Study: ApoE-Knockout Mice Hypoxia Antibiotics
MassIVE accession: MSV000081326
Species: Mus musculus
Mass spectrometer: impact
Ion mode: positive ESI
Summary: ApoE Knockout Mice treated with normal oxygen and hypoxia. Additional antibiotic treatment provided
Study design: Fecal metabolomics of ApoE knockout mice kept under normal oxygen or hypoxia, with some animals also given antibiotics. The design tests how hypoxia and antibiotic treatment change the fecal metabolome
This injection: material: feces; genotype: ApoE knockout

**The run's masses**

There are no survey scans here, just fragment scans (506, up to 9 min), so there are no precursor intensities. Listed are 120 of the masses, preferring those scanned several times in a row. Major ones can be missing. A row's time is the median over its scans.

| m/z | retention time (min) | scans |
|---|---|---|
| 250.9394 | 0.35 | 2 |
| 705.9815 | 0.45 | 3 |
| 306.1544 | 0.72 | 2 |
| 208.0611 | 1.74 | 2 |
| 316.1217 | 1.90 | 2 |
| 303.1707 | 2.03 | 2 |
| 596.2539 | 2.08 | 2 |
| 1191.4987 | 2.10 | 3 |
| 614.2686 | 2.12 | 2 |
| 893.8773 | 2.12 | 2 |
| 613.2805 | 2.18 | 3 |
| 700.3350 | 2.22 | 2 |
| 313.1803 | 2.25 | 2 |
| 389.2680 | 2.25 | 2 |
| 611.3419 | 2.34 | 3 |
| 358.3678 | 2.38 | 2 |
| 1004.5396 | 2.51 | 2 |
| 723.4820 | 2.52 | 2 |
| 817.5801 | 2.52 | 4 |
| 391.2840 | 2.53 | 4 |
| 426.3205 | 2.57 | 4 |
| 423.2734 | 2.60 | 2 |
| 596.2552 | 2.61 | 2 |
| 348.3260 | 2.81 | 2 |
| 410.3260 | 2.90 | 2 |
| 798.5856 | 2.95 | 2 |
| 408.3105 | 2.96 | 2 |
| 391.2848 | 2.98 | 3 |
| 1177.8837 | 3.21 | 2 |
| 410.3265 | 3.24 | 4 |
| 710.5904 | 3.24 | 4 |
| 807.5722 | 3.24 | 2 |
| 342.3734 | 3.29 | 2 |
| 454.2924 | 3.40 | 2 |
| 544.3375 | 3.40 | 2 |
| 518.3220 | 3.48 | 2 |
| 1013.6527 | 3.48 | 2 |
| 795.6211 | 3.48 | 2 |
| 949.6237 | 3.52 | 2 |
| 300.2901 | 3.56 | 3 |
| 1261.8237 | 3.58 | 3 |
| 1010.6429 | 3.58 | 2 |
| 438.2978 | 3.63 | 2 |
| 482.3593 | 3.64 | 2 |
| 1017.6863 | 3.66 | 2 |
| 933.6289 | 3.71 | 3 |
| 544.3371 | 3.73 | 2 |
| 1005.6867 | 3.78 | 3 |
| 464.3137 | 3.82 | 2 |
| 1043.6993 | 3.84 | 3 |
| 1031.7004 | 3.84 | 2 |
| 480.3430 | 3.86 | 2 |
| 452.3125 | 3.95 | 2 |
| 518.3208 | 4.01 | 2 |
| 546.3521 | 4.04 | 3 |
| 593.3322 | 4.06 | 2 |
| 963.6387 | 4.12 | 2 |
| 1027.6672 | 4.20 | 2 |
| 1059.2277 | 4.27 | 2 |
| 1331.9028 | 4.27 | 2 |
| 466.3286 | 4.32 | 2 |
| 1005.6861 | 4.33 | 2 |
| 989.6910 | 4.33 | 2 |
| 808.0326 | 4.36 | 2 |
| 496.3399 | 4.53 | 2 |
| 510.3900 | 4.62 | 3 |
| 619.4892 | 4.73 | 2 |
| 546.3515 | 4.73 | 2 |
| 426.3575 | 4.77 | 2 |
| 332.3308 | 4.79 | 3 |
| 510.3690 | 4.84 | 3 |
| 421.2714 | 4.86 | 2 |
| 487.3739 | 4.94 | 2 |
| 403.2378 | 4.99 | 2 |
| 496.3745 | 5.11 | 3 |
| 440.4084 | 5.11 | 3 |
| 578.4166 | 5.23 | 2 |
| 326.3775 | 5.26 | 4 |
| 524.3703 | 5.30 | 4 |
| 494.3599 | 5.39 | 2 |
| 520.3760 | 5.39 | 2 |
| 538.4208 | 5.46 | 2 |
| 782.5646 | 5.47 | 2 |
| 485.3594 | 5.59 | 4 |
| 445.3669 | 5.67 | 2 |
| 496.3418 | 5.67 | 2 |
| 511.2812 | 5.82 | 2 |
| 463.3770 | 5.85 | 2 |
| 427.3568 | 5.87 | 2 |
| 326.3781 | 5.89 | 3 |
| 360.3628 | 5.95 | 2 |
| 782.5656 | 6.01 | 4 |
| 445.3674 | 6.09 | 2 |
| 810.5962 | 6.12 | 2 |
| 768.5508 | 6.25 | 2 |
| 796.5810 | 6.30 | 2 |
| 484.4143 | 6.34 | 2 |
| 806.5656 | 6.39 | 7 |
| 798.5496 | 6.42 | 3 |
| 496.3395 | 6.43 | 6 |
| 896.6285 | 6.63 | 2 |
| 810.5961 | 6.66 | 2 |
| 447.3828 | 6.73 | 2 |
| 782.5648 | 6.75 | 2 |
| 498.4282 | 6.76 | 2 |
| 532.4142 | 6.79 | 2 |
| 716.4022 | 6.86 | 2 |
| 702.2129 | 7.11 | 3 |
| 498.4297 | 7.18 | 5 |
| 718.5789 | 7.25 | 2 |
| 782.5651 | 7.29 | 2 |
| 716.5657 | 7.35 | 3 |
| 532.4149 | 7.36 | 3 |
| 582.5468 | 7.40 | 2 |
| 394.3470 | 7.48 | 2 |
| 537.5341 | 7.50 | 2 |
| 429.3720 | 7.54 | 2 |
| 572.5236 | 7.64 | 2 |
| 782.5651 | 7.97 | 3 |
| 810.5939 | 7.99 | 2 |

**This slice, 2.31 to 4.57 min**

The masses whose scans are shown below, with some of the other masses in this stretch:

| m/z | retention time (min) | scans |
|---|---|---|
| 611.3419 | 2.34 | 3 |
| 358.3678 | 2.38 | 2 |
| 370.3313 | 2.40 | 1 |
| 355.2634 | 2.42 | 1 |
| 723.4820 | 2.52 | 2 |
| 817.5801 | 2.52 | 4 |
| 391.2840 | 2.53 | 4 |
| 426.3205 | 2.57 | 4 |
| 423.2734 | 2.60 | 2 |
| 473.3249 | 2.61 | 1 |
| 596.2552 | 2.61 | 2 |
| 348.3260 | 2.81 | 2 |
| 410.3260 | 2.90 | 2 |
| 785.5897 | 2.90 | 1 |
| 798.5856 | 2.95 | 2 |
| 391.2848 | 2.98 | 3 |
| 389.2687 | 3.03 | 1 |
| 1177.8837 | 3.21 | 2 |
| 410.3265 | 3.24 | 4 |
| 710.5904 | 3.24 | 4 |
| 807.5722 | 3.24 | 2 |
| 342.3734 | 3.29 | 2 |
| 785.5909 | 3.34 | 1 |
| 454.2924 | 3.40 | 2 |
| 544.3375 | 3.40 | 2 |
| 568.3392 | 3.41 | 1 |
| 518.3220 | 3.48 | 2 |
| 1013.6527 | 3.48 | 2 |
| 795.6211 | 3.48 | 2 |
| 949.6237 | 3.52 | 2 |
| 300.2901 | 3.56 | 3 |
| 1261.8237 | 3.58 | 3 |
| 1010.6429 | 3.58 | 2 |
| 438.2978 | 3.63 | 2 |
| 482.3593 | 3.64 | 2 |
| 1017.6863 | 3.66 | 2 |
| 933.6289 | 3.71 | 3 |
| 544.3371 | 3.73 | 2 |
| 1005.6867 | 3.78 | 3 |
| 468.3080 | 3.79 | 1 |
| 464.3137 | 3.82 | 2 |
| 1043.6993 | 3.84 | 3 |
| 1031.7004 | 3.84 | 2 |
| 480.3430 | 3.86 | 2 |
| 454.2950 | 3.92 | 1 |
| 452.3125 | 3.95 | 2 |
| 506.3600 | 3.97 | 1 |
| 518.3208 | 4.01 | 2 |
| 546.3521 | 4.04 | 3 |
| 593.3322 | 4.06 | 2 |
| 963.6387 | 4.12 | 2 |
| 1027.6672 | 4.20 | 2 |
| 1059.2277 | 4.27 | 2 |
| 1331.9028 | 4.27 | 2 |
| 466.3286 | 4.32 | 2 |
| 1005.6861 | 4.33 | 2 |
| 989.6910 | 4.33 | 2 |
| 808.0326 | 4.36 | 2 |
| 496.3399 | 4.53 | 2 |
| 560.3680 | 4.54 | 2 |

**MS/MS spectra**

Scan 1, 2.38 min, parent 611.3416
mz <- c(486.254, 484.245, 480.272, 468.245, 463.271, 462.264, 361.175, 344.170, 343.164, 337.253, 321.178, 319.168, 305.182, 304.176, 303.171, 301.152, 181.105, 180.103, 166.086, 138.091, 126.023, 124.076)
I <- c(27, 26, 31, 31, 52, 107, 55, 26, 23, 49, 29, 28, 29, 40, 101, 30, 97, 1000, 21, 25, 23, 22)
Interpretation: Tentative composition C33H47N4O7+.
Possible structures for C33H46N4O7 [M+H]+ (probability): CCC1C(C=C2NC(Cc3[nH]c(CC4NC(=O)C(C(C)O)=C4C)c(C)c3CCC(=O)O)=C(CCC(=O)O)C2C)NC(=O)C1C 6%; CC=C1C(O)NC(Cc2[nH]c(C=c3[nH]c(=C(O)C4NC(=O)C(C)C4CC)c(C)c3CCC(=O)O)c(CCC(=O)O)c2C)C1C 5%; CCC1=C(C)C(Cc2[nH]c(Cc3[nH]c(CC4NC(O)C(C)C4CC)c(C)c3CCC(=O)O)c(CCC(=O)O)c2CO)=NC1=O 3%; other 86%

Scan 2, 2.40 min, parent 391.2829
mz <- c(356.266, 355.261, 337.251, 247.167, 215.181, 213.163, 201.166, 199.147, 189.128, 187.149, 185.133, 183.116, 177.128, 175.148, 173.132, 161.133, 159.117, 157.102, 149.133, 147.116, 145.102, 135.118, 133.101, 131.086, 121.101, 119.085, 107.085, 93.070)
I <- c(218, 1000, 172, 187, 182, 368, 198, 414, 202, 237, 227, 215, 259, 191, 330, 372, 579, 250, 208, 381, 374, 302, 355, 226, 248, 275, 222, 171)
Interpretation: Composition C24H39O4+; not identified further. Class: Steroids and steroid derivatives.

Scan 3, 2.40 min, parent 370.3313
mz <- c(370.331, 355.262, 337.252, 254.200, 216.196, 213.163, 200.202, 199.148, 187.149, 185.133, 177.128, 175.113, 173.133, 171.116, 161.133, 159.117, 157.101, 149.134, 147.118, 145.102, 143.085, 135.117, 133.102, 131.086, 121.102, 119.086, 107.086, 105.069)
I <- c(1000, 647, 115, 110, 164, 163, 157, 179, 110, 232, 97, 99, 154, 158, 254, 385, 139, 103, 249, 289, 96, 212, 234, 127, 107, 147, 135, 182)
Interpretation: Tentative composition C22H44NO3+. This scan alone may not settle the call.

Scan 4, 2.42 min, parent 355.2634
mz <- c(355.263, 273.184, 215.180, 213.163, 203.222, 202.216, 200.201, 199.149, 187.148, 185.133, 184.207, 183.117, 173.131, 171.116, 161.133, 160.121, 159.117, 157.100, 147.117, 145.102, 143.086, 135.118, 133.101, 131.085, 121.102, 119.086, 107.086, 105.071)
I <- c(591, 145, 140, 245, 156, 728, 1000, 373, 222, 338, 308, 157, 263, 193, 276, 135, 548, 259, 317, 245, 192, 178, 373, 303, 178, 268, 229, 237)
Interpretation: Composition C24H35O2+; not identified further. Class: Steroids and steroid derivatives. May be an in-source fragment.

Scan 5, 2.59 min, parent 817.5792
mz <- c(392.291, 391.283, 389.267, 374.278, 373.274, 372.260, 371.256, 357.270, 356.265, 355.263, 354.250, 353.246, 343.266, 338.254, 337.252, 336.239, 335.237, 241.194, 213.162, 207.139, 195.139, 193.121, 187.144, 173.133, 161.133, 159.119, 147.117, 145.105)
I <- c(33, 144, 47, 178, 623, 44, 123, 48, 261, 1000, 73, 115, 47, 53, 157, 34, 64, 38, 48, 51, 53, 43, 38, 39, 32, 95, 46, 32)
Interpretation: Tentative composition C48H81O10+.

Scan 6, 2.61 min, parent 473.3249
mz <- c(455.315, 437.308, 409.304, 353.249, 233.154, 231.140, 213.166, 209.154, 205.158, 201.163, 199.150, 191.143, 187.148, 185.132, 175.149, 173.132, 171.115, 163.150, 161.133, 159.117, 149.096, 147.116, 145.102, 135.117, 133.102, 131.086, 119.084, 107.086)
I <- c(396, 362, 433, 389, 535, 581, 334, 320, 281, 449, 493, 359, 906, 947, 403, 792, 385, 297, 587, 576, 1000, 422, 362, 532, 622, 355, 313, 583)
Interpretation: C29H45O5+; most likely C29H44O5 as [M+H]+. No structure assigned.

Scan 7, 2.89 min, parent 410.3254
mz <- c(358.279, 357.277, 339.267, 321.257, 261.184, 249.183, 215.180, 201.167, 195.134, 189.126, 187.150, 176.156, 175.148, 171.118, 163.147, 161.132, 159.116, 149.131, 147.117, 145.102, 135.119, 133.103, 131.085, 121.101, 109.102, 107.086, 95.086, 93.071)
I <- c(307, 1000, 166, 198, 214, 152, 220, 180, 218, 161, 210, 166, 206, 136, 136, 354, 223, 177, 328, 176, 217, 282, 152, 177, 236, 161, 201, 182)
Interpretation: Tentative: Deoxycholic acid (C24H40O4, [M+NH4]+), CC(CCC(=O)O)C1CCC2C3CCC4CC(O)CCC4(C)C3CC(O)C12C, or a close isomer. Alternative with the same formula: ChenoDeoxyCholic acid (CC(CCC(=O)O)C1CCC2C3C(O)CC4CC(O)CCC4(C)C3CCC12C). (Steroids and steroid derivatives)

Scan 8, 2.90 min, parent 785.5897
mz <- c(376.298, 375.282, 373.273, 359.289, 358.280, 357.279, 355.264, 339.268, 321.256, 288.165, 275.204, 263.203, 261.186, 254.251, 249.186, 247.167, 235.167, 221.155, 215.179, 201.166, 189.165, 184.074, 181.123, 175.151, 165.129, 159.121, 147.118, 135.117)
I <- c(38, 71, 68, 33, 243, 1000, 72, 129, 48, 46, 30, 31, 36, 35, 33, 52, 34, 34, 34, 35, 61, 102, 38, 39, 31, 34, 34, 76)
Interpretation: Comes out with scan 7, and the two masses fit one molecule, C24H40O4, as [M+NH4]+ there and [2M+H]+ here. The ion is then C48H81O8+.

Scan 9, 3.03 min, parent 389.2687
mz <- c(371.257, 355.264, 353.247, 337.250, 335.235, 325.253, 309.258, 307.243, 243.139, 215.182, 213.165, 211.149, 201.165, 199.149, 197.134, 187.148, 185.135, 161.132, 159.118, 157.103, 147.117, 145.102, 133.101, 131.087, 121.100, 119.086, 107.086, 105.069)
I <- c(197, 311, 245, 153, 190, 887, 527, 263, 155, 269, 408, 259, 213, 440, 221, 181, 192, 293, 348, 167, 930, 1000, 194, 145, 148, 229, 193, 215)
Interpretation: Composition C24H37O4+; not identified further. Class: Steroids and steroid derivatives.

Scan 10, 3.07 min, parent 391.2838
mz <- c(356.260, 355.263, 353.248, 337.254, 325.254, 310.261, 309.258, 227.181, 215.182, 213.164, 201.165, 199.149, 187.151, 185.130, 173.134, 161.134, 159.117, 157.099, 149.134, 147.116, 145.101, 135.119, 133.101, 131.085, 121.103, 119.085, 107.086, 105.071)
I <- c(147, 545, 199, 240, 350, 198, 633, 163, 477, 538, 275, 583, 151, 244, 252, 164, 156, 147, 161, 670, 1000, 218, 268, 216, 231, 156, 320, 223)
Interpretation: C24H38O4, [M+H]+: 12-Ketolithocholic acid or an isomer (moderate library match). CC(CCC(=O)O)C1CCC2C3CCC4CC(O)CCC4(C)C3CC(=O)C12C. Class: Lipids and lipid-like molecules > Steroids and steroid derivatives.

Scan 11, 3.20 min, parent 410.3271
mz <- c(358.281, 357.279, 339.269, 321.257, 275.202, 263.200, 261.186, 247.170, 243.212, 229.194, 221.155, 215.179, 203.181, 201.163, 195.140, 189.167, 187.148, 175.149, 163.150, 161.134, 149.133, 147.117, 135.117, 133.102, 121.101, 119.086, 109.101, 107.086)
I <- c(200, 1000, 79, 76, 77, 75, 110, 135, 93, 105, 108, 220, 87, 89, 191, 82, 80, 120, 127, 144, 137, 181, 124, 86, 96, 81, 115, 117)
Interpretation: C24H40O4, [M+NH4]+: Deoxycholic acid or an isomer (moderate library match). CC(CCC(=O)O)C1CCC2C3CCC4CC(O)CCC4(C)C3CC(O)C12C Ambiguous: ChenoDeoxyCholic acid (CC(CCC(=O)O)C1CCC2C3C(O)CC4CC(O)CCC4(C)C3CCC12C) fits too. (Lipids and lipid-like molecules > Steroids and steroid derivatives)

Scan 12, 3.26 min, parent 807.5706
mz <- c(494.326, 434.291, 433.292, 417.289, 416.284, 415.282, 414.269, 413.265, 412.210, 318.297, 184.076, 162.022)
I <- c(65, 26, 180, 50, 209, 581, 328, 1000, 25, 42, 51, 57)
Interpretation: Comes out with scan 11, and together they fit one molecule, C24H40O4, as [M+NH4]+ there and [2M+Na]+ here. That would make the ion C48H80NaO8+.

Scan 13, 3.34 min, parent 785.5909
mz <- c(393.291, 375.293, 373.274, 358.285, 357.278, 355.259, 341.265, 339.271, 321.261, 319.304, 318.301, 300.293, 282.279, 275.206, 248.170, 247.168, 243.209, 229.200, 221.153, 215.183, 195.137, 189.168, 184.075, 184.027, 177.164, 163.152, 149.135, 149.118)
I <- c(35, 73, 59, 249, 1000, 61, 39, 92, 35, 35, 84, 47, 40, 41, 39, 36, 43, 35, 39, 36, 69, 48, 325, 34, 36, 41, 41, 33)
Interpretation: [2M+H]+ of C24H40O4. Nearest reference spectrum ChenoDeoxyCholic acid, CC(CCC(=O)O)C1CCC2C3C(O)CC4CC(O)CCC4(C)C3CCC12C; the fit is partial, so an isomer is as likely. The isomer Hyodeoxycholic acid (CC(CCC(=O)O)C1CCC2C3CC(O)C4CC(O)CCC4(C)C3CCC12C) fits about as well. Compound class: Steroids and steroid derivatives.

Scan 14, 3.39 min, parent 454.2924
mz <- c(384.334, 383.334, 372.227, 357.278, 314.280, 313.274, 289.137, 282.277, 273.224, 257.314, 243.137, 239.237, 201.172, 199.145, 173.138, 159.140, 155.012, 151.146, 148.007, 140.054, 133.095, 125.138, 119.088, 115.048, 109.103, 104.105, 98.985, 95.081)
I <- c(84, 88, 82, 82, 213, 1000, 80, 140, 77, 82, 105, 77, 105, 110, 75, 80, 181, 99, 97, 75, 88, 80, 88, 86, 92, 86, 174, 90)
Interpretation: LPE 16:0, C21H44NO7P, [M+H]+; lysophosphatidylethanolamine by its class-specific fragments.

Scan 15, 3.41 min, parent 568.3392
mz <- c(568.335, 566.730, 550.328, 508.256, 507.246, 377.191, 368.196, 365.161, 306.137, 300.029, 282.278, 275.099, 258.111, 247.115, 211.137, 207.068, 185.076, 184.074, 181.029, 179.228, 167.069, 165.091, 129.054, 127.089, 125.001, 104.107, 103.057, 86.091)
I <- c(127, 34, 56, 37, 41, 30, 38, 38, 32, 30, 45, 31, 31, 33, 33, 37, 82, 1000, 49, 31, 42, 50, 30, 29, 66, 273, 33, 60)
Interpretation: Fragments are those of a lysophosphatidylcholine. Mass fits LPC 22:6, C30H50NO7P, as [M+H]+.

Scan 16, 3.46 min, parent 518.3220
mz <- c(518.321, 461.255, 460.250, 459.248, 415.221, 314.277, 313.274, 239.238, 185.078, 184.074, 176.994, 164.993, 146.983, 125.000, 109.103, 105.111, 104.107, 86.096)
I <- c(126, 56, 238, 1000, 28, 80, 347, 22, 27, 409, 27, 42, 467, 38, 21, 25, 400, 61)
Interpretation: [M+Na]+ of C24H50NO7P. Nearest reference: LPC 16:0; the fit is partial. Belongs to lysophosphatidylcholine.

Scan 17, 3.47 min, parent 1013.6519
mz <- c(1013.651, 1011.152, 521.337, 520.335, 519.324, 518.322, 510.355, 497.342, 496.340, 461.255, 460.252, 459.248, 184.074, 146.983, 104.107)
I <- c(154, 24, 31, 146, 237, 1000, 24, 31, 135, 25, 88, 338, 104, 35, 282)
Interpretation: Elutes with scan 16, and the two masses fit one molecule, C24H50NO7P, as [M+Na]+ there and [2M+Na]+ here. The ion is then C48H100N2NaO14P2+.

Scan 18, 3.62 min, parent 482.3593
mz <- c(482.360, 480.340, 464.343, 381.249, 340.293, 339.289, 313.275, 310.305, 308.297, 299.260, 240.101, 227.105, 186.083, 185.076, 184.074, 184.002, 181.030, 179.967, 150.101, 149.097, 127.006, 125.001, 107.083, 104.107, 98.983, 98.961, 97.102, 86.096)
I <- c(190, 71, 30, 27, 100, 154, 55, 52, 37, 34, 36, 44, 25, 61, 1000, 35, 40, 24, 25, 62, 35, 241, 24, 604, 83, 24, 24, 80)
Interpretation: Tentative: LPC O-16:0 (C24H52NO6P, [M+H]+). Belongs to ether lysophosphatidylcholine.

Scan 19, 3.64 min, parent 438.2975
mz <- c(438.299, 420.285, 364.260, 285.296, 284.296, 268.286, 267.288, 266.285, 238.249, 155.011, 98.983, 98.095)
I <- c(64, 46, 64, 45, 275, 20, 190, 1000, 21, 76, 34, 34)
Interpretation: Tentative: LPE O-16:1 (C21H44NO6P, [M+H]+). Class: ether lysophosphatidylethanolamine.

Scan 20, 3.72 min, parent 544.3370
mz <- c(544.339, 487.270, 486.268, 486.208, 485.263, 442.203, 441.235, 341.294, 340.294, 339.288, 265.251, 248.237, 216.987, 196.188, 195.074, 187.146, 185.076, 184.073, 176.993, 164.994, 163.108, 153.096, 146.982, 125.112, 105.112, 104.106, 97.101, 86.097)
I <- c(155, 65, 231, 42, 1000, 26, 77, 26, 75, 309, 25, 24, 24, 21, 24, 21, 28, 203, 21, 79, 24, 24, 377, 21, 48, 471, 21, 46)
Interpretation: Composition C26H52NNaO7P+; not identified further. Class: Glycerophospholipids.

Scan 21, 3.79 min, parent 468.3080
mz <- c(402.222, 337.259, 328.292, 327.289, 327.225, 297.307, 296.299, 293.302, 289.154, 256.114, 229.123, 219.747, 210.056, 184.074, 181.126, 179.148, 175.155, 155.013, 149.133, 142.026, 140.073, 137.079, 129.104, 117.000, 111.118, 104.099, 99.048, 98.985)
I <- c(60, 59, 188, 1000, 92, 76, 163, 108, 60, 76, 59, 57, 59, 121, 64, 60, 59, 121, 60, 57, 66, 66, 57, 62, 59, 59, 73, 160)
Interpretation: Composition C22H47NO7P+; not identified further. Class: Glycerophospholipids.

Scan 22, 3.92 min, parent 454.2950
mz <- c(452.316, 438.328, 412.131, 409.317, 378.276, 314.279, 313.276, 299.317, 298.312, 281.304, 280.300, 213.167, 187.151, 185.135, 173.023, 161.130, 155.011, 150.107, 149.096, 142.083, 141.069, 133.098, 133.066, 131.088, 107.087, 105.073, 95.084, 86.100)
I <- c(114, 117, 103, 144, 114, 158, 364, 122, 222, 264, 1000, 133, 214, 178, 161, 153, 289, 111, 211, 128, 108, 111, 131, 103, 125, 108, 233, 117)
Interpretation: Level 3: LPE 16:0 | C21H44NO7P | [M+H]+.

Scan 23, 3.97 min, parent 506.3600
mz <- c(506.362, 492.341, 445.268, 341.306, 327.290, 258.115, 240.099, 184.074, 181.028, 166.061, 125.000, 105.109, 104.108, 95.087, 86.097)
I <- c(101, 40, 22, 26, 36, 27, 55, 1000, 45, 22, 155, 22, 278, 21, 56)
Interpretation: [M+H]+ of LPC O-18:2, C26H52NO6P.

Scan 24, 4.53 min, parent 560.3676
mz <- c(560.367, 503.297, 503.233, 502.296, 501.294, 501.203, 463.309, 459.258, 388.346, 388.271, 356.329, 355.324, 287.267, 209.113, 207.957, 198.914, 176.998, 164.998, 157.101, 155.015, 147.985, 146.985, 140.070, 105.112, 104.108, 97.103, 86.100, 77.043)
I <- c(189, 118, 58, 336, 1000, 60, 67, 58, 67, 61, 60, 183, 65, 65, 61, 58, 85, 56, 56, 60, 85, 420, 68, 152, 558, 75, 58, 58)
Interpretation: Composition C27H56NNaO7P+; not identified further. Class: Glycerophospholipids.

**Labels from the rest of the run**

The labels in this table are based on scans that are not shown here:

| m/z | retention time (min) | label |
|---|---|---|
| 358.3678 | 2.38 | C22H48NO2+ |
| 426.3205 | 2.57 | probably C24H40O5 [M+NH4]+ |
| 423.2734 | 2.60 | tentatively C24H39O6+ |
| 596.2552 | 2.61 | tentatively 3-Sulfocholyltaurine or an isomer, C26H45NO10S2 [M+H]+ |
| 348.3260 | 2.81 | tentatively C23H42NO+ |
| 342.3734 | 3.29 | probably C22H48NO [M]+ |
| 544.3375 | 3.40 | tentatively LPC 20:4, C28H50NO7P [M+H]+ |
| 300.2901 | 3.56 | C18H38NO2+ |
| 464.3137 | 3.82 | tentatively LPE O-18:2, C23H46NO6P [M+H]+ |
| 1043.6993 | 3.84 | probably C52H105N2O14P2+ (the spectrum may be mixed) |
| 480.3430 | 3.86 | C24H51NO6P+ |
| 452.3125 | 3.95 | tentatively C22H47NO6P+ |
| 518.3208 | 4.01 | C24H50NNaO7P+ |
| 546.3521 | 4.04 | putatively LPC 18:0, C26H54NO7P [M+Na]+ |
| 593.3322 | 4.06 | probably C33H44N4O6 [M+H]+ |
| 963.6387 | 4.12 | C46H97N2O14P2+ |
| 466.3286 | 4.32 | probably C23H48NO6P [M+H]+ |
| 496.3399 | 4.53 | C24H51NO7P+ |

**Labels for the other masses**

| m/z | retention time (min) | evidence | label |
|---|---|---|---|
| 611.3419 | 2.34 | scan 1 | tentatively C33H47N4O7+ |
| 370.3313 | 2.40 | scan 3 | tentatively C22H44NO3+ |
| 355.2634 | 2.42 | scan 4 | C24H35O2+ |
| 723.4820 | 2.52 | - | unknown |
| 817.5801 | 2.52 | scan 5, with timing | probably [2M+H]+ of the molecule that gives 426.3205 (C24H40O5) |
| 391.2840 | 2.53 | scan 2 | C24H39O4+ |
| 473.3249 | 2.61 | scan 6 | probably C29H44O5 [M+H]+ |
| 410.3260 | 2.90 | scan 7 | tentatively Deoxycholic acid or an isomer, C24H40O4 [M+NH4]+ |
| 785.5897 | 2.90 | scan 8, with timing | probably [2M+H]+ of the molecule that gives 410.3260 (tentatively Deoxycholic acid or an isomer) |
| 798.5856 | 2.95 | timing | probably [2M+NH4]+ of the molecule that gives 391.2848 (tentatively 12-Ketolithocholic acid or an isomer) |
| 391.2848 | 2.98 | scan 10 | tentatively 12-Ketolithocholic acid or an isomer, C24H38O4 [M+H]+ |
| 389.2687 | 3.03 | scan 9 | C24H37O4+ |
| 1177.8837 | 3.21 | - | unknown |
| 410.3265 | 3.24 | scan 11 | tentatively Deoxycholic acid or an isomer, C24H40O4 [M+NH4]+ |
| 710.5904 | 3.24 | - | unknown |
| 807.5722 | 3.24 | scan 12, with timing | probably [2M+Na]+ of the molecule that gives 410.3265 (tentatively Deoxycholic acid or an isomer) |
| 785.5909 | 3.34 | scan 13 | tentatively ChenoDeoxyCholic acid or an isomer, C24H40O4 [2M+H]+ |
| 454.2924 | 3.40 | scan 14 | LPE 16:0, C21H44NO7P [M+H]+ |
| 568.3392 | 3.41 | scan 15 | LPC 22:6, C30H50NO7P [M+H]+ |
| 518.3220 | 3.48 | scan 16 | tentatively LPC 16:0 or an isomer, C24H50NO7P [M+Na]+ |
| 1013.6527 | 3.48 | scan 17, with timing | probably [2M+Na]+ of the molecule that gives 518.3220 (tentatively LPC 16:0 or an isomer) |
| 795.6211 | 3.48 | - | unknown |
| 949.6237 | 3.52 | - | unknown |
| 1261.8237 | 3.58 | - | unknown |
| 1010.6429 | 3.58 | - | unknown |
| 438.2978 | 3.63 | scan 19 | tentatively LPE O-16:1 or an isomer, C21H44NO6P [M+H]+ |
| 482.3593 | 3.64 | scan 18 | tentatively LPC O-16:0 or an isomer, C24H52NO6P [M+H]+ |
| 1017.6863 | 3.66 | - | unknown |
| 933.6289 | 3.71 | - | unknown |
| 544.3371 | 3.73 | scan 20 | C26H52NNaO7P+ |
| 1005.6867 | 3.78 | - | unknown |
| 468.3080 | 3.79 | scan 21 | C22H47NO7P+ |
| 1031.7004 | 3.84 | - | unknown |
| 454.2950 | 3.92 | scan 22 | LPE 16:0, C21H44NO7P [M+H]+ |
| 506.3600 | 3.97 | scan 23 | LPC O-18:2, C26H52NO6P [M+H]+ |
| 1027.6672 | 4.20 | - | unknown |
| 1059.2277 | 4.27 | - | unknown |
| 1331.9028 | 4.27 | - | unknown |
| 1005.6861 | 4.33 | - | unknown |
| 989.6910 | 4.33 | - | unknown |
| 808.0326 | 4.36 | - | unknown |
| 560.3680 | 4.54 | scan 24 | C27H56NNaO7P+ |

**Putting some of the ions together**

- At 2.57 min, 2 masses probably come from one molecule, C24H40O5: 426.3205 [M+NH4]+ and 817.5801 [2M+H]+.
- At 2.90 min, 2 masses probably come from one molecule, tentatively Deoxycholic acid or an isomer (C24H40O4): 410.3260 [M+NH4]+ and 785.5897 [2M+H]+.
- At 2.98 min, 2 masses probably come from one molecule, tentatively 12-Ketolithocholic acid or an isomer (C24H38O4): 391.2848 [M+H]+ and 798.5856 [2M+NH4]+.
- At 3.24 min, 2 masses probably come from one molecule, tentatively Deoxycholic acid or an isomer (C24H40O4): 410.3265 [M+NH4]+ and 807.5722 [2M+Na]+.
- At 3.48 min, 2 masses probably come from one molecule, tentatively LPC 16:0 or an isomer (C24H50NO7P): 518.3220 [M+Na]+ and 1013.6527 [2M+Na]+.